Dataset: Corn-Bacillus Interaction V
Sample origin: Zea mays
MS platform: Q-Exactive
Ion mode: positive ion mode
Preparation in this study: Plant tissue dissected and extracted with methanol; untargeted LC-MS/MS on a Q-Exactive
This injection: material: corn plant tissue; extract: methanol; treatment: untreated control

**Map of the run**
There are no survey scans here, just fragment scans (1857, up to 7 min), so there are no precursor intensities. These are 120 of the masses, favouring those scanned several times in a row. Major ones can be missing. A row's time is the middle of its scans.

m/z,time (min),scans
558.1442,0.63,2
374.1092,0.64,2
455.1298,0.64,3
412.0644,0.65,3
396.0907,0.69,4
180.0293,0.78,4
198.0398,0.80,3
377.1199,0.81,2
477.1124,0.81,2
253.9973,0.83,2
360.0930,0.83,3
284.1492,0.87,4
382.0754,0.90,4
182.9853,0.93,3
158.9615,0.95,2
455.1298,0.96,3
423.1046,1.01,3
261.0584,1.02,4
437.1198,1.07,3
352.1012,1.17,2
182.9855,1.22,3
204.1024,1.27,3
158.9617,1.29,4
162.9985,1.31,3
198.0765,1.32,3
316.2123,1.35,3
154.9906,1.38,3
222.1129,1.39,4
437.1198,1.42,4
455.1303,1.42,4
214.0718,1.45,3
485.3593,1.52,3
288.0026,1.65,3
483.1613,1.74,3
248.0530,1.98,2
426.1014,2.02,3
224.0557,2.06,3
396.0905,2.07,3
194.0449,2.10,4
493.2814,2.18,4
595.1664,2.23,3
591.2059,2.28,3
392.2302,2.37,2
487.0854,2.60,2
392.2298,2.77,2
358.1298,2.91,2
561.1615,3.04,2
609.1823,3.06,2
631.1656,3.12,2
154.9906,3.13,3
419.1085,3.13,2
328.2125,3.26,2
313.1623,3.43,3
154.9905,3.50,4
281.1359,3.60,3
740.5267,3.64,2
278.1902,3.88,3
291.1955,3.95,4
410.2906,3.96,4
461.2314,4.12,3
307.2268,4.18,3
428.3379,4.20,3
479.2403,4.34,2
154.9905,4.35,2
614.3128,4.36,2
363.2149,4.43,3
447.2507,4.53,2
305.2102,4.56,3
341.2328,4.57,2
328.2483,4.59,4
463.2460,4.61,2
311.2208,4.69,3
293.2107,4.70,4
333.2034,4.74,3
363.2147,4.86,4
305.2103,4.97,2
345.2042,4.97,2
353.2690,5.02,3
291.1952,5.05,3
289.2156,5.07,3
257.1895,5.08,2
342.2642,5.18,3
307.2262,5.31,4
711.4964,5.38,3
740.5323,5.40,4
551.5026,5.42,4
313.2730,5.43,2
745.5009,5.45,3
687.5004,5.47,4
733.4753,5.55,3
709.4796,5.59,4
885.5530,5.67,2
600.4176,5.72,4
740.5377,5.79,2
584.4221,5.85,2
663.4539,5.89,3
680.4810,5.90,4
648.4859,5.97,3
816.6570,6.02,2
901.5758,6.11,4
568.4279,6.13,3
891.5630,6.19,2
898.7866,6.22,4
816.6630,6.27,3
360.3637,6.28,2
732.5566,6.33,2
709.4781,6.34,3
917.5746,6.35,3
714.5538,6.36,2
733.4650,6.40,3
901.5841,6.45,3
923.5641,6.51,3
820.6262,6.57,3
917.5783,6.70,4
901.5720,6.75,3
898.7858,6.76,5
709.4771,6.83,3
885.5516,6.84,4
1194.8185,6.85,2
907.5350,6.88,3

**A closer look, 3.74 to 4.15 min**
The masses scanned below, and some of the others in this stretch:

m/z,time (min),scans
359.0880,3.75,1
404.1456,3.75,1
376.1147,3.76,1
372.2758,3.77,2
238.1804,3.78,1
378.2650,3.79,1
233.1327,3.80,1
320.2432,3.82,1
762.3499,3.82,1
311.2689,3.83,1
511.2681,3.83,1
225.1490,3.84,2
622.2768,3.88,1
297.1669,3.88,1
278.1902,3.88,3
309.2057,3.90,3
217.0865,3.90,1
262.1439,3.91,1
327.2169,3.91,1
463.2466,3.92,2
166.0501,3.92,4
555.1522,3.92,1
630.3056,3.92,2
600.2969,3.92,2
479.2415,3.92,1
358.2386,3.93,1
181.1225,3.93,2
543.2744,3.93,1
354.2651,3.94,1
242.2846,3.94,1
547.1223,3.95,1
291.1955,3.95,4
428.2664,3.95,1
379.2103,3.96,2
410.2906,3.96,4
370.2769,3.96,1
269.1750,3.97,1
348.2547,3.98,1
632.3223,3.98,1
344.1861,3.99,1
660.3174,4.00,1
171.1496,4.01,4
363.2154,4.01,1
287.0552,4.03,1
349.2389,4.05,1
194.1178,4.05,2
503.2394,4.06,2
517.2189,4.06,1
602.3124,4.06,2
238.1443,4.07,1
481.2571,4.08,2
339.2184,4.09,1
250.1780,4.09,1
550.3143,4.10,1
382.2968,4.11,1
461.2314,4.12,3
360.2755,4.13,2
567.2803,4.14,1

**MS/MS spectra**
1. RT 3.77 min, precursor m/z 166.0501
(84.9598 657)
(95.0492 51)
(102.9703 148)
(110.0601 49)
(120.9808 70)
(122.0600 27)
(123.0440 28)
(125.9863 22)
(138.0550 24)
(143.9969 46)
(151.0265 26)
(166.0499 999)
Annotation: Likely calcium adduct ion: CaC2H12N3O3+.

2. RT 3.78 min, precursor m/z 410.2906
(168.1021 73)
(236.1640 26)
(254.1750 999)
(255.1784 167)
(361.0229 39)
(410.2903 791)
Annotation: Tentative composition C23H40NO5+. This scan alone may not settle the call.
Peaks:
- m/z 168.1021 C9H14NO2+
- m/z 254.1750 C14H24NO3+
- m/z 410.2903 C23H40NO5+ (precursor)

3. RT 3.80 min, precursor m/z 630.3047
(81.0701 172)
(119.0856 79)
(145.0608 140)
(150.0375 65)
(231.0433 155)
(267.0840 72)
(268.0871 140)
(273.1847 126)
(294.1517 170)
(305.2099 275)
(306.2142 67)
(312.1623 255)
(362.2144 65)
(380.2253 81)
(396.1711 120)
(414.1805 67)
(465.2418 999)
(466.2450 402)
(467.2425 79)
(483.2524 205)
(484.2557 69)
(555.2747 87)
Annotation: Fragments with one fitting formula: 145.0608 C5H9N2O3+, 119.0856 C9H11+, 81.0701 C6H9+.

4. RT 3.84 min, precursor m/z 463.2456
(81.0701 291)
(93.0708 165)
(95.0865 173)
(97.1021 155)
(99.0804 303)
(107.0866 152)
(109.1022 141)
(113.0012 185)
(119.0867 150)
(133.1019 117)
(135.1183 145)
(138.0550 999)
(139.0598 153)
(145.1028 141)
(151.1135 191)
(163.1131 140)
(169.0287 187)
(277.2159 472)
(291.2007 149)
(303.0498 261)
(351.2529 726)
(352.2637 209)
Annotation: Fragments with one fitting formula: 133.1019 C10H13+, 109.1022 C8H13+, 107.0866 C8H11+, 97.1021 C7H13+, 95.0865 C7H11+, 93.0708 C7H9+, 81.0701 C6H9+.

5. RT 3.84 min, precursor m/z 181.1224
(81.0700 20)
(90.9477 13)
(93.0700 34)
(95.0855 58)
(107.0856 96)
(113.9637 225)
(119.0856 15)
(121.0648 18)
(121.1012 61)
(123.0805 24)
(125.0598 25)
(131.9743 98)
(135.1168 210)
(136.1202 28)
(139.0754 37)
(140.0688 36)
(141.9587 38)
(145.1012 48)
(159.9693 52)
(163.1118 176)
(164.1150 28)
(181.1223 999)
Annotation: Likely formula C11H16O2 ([M+H]+, ion C11H17O2+).
Peaks:
- m/z 81.0700 C6H9+
- m/z 93.0700 C7H9+ (loss of C4H8O2)
- m/z 95.0855 C7H11+ (loss of C4H6O2)
- m/z 107.0856 C8H11+ (loss of C3H6O2)
- m/z 119.0856 C9H11+ (loss of C2H6O2)
- m/z 121.0648 C8H9O+ (loss of C3H8O)
- m/z 121.1012 C9H13+ (loss of C2H4O2)
- m/z 123.0805 C8H11O+ (loss of C3H6O)
- m/z 125.0598 C7H9O2+ (loss of C4H8)
- m/z 135.1168 C10H15+ (loss of CH2O2)
- m/z 139.0754 C8H11O2+ (loss of C3H6)
- m/z 145.1012 C11H13+ (loss of 2 H2O)
- m/z 163.1118 C11H15O+ (loss of H2O)
- m/z 181.1223 C11H17O2+ (precursor)

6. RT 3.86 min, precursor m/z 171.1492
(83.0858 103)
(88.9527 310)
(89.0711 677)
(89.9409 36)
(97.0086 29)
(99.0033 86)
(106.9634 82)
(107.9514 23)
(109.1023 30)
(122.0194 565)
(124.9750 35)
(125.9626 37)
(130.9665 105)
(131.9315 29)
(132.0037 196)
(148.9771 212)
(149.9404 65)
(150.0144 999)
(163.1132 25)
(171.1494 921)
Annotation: Tentative composition C9H19N2O+. The call may need more than this one scan. Much of the strong signal is not assigned to this ion.

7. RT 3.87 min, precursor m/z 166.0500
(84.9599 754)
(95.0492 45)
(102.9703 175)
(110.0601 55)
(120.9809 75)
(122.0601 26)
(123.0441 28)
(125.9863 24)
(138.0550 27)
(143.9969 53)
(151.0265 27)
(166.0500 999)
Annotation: Likely calcium adduct ion: CaC2H12N3O3+.

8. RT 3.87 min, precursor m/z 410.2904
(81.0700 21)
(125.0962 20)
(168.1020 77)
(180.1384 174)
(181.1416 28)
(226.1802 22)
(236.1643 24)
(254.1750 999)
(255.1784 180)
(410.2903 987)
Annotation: Tentative composition C23H40NO5+. This scan alone may not settle the call.
Peaks:
- m/z 168.1020 C9H14NO2+
- m/z 180.1384 C11H18NO+
- m/z 254.1750 C14H24NO3+
- m/z 410.2903 C23H40NO5+ (precursor)

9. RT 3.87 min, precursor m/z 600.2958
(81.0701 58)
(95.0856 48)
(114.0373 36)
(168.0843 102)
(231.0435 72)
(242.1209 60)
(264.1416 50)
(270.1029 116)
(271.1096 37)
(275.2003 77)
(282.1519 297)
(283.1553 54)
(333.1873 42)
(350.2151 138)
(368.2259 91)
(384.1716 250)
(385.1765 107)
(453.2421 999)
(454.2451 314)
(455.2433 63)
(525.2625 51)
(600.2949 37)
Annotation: Tentative composition C28H46N3O9S+. This ion alone may not settle the call.
Peaks:
- m/z 81.0701 C6H9+
- m/z 95.0856 C7H11+
- m/z 168.0843 C9H14NS+
- m/z 242.1209 C12H20NO2S+
- m/z 264.1416 C15H22NOS+
- m/z 270.1029 C18H12N3+
- m/z 275.2003 C18H27O2+
- m/z 282.1519 C15H24NO2S+
- m/z 350.2151 C20H32NO2S+
- m/z 384.1716 C18H28N2O5S+•
- m/z 453.2421 C23H37N2O5S+
- m/z 525.2625 C26H41N2O7S+ (loss of C2H5NO2)
- m/z 600.2949 C28H46N3O9S+ (precursor)

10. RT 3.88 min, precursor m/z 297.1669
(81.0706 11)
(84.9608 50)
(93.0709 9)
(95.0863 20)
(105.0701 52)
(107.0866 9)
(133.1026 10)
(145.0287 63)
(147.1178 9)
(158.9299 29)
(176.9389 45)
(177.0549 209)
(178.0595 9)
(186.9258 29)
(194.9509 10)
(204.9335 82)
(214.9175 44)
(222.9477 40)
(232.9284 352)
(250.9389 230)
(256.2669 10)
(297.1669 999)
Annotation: Likely inorganic or metal-containing ion.

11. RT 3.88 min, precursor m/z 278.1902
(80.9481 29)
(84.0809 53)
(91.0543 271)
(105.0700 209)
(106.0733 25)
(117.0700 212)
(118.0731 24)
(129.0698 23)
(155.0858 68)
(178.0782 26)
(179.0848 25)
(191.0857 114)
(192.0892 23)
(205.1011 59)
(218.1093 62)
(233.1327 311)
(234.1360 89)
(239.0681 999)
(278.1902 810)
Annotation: The ion is C20H24N+. Likely class: Dibenzocycloheptenes.
Peaks:
- m/z 84.0809 C5H10N+
- m/z 91.0543 C7H7+
- m/z 105.0700 C8H9+
- m/z 117.0700 C9H9+
- m/z 155.0858 C12H11+
- m/z 191.0857 C15H11+ (loss of C5H13N)
- m/z 205.1011 C16H13+ (loss of C4H11N)
- m/z 233.1327 C18H17+ (loss of C2H7N)
- m/z 278.1902 C20H24N+ (precursor)

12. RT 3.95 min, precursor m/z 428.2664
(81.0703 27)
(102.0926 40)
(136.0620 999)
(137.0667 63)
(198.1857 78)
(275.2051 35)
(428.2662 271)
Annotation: Unassigned.

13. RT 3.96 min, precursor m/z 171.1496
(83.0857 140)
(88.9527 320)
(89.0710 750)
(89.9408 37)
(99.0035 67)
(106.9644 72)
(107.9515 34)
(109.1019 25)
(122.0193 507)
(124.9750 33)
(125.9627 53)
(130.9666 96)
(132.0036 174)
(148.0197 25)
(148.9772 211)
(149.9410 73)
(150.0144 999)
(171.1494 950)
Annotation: Tentative composition C9H19N2O+. The call may need more than this one scan. Much of the strong signal is not assigned to this ion.

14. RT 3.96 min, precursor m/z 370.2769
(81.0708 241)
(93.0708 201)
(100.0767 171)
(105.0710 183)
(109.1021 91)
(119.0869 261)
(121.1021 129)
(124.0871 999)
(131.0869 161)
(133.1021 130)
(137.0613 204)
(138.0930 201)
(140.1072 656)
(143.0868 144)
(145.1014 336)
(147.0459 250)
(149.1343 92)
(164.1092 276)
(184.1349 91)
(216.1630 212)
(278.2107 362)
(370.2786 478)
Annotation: Fragments with one fitting formula: 145.1014 C11H13+, 133.1021 C10H13+, 121.1021 C9H13+, 109.1021 C8H13+, 100.0767 C5H10NO+, 93.0708 C7H9+, 81.0708 C6H9+.

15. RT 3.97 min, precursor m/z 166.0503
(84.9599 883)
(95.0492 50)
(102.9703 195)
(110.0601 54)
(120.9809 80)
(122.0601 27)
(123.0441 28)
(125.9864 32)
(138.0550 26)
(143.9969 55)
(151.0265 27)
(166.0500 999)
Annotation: Likely calcium adduct ion: CaC2H12N3O3+.

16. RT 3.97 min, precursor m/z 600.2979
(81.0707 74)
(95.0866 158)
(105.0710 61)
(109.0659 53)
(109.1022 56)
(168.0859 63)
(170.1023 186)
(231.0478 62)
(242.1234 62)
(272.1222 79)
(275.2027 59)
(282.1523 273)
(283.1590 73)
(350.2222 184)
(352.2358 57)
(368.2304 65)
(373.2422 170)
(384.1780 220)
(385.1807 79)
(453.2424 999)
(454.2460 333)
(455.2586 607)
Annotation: Fragments with one fitting formula: 109.1022 C8H13+, 109.0659 C7H9O+, 81.0707 C6H9+.

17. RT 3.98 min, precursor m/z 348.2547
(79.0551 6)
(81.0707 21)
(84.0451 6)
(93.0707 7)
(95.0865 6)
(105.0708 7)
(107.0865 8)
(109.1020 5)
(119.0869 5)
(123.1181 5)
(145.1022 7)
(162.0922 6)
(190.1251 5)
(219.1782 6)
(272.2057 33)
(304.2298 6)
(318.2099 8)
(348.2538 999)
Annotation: Tentative composition C21H34NO3+.
Peaks:
- m/z 79.0551 C6H7+
- m/z 81.0707 C6H9+
- m/z 84.0451 C4H6NO+
- m/z 93.0707 C7H9+
- m/z 95.0865 C7H11+
- m/z 105.0708 C8H9+
- m/z 107.0865 C8H11+
- m/z 109.1020 C8H13+
- m/z 145.1022 C11H13+
- m/z 162.0922 C10H12NO+
- m/z 348.2538 C21H34NO3+ (precursor)

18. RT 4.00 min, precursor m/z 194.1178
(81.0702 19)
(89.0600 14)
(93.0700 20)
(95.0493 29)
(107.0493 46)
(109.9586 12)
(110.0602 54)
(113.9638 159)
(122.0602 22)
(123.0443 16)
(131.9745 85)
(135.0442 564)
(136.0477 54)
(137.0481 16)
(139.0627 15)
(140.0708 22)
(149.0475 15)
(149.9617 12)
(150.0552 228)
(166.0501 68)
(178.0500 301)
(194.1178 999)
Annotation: Likely formula C11H15NO2 ([M+H]+, ion C11H16NO2+).
Peaks:
- m/z 95.0493 C6H7O+ (loss of C5H9NO)
- m/z 107.0493 C7H7O+ (loss of C4H9NO)
- m/z 110.0602 C6H8NO+ (loss of C5H8O)
- m/z 135.0442 C8H7O2+ (loss of C3H9N)
- m/z 150.0552 C8H8NO2+ (loss of C3H8)
- m/z 194.1178 C11H16NO2+ (precursor)

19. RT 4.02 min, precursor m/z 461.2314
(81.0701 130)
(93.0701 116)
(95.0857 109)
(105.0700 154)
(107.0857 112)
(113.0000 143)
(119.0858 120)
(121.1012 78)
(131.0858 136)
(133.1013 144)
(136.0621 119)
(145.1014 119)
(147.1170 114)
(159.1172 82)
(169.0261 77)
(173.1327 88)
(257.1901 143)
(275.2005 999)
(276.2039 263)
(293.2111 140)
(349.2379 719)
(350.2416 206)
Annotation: Fragments with one fitting formula: 173.1327 C13H17+, 159.1172 C12H15+, 147.1170 C11H15+, 145.1014 C11H13+, 133.1013 C10H13+, 131.0858 C10H11+, 121.1012 C9H13+, 119.0858 C9H11+, 107.0857 C8H11+, 105.0700 C8H9+, 95.0857 C7H11+, 93.0701 C7H9+, 81.0701 C6H9+.

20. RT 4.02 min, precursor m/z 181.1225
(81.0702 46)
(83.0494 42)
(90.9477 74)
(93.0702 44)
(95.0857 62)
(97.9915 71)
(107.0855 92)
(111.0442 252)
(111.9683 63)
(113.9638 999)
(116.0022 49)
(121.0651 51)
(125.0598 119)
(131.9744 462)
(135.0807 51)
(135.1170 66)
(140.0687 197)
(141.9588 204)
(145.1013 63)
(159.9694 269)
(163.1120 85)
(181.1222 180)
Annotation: Likely formula C11H16O2 ([M+H]+, ion C11H17O2+). Much of the strong signal is not assigned to this ion.

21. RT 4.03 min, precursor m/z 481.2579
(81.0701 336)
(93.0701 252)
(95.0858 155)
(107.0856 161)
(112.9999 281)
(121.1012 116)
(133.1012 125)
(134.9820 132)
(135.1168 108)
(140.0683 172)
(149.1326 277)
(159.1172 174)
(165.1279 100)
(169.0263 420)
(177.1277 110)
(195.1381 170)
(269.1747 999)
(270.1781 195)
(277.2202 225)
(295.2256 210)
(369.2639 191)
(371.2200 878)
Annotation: Fragments with one fitting formula: 165.1279 C11H17O+, 159.1172 C12H15+, 149.1326 C11H17+, 135.1168 C10H15+, 133.1012 C10H13+, 121.1012 C9H13+, 107.0856 C8H11+, 95.0858 C7H11+, 93.0701 C7H9+, 81.0701 C6H9+.

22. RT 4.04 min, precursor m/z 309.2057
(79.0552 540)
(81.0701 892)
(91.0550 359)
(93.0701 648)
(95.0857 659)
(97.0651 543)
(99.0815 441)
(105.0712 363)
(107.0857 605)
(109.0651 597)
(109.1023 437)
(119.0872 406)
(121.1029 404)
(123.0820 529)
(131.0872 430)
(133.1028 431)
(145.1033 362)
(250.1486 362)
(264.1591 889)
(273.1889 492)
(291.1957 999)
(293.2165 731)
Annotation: The ion is C18H29O4+.

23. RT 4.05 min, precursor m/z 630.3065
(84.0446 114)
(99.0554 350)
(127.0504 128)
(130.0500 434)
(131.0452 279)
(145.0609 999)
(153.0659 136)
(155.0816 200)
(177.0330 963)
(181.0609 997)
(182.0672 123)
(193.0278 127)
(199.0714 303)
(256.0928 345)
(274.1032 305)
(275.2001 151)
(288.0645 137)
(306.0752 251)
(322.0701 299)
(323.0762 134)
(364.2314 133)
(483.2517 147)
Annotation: Tentative composition C29H48N3O10S+.
Peaks:
- m/z 84.0446 C4H6NO+
- m/z 99.0554 C4H7N2O+
- m/z 127.0504 C5H7N2O2+
- m/z 130.0500 C5H8NO3+
- m/z 131.0452 C4H7N2O3+
- m/z 145.0609 C5H9N2O3+
- m/z 153.0659 C7H9N2O2+
- m/z 155.0816 C7H11N2O2+
- m/z 181.0609 C8H9N2O3+
- m/z 199.0714 C8H11N2O4+
- m/z 256.0928 C10H14N3O5+
- m/z 274.1032 C10H16N3O6+
- m/z 275.2001 C18H27O2+

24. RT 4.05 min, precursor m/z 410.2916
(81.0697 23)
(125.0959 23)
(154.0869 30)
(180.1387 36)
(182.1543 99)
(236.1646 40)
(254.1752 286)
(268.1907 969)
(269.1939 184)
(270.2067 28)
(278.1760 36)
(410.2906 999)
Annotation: Tentative composition C23H40NO5+. This scan alone may not settle the call.
Peaks:
- m/z 182.1543 C11H20NO+
- m/z 236.1646 C14H22NO2+
- m/z 254.1752 C14H24NO3+
- m/z 268.1907 C15H26NO3+
- m/z 410.2906 C23H40NO5+ (precursor)

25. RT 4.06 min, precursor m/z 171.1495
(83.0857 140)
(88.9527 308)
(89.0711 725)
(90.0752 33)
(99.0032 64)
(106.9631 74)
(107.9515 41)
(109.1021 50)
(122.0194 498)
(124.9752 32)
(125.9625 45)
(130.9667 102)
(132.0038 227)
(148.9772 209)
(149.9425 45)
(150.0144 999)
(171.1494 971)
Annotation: Tentative composition C9H19N2O+. May be an in-source fragment. Much of the strong signal is not assigned to this ion.

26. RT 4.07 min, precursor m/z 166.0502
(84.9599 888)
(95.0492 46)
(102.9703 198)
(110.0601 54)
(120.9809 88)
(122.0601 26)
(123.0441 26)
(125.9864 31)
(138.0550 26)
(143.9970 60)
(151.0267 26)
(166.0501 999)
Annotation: Likely calcium adduct ion: CaC2H12N3O3+.

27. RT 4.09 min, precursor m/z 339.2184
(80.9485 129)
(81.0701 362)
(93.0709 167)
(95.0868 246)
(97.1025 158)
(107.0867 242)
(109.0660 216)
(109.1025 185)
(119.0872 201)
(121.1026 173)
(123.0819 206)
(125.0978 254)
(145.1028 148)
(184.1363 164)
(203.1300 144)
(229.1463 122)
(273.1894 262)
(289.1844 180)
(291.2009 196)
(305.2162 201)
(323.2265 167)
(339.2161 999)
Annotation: The ion is C19H31O5+.

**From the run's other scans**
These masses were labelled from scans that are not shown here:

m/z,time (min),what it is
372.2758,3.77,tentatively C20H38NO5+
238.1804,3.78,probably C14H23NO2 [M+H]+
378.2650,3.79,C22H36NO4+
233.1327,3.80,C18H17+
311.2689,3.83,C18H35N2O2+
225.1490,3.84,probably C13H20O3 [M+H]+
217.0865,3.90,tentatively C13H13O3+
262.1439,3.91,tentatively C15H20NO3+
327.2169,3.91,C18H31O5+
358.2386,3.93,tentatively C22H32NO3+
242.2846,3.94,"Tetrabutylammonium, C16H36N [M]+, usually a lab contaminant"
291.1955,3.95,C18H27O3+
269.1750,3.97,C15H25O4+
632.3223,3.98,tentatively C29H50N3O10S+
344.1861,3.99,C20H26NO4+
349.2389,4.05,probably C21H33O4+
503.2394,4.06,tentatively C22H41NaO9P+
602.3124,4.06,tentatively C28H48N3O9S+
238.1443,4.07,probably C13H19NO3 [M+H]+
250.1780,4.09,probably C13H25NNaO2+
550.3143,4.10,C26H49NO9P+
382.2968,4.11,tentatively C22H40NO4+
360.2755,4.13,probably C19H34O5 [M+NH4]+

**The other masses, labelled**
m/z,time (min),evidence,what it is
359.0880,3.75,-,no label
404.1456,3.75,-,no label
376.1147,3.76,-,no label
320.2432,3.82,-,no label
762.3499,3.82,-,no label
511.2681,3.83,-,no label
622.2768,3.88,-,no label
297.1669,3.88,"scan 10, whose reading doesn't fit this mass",no label
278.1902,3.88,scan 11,C20H24N+
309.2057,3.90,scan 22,probably C18H29O4+
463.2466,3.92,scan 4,no label
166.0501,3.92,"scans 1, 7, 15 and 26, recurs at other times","probably a calcium adduct ion (perhaps background, or a peak's tail)"
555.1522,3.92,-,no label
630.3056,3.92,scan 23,tentatively C29H48N3O10S+
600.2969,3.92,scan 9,tentatively C28H46N3O9S+
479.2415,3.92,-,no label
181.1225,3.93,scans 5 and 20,probably C11H16O2 [M+H]+
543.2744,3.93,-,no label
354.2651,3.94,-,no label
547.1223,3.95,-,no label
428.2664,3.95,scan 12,no label
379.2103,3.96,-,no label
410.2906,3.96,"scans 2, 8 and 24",tentatively C23H40NO5+
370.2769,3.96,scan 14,no label
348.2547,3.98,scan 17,tentatively C21H34NO3+
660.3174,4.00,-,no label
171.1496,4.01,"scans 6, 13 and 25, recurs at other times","tentatively C9H19N2O+ (the spectrum may be mixed) (perhaps background, or a peak's tail)"
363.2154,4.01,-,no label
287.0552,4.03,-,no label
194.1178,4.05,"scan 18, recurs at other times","probably C11H15NO2 [M+H]+ (perhaps background, or a peak's tail)"
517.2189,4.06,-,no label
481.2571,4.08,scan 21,no label
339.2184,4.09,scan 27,probably C19H31O5+
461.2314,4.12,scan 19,no label
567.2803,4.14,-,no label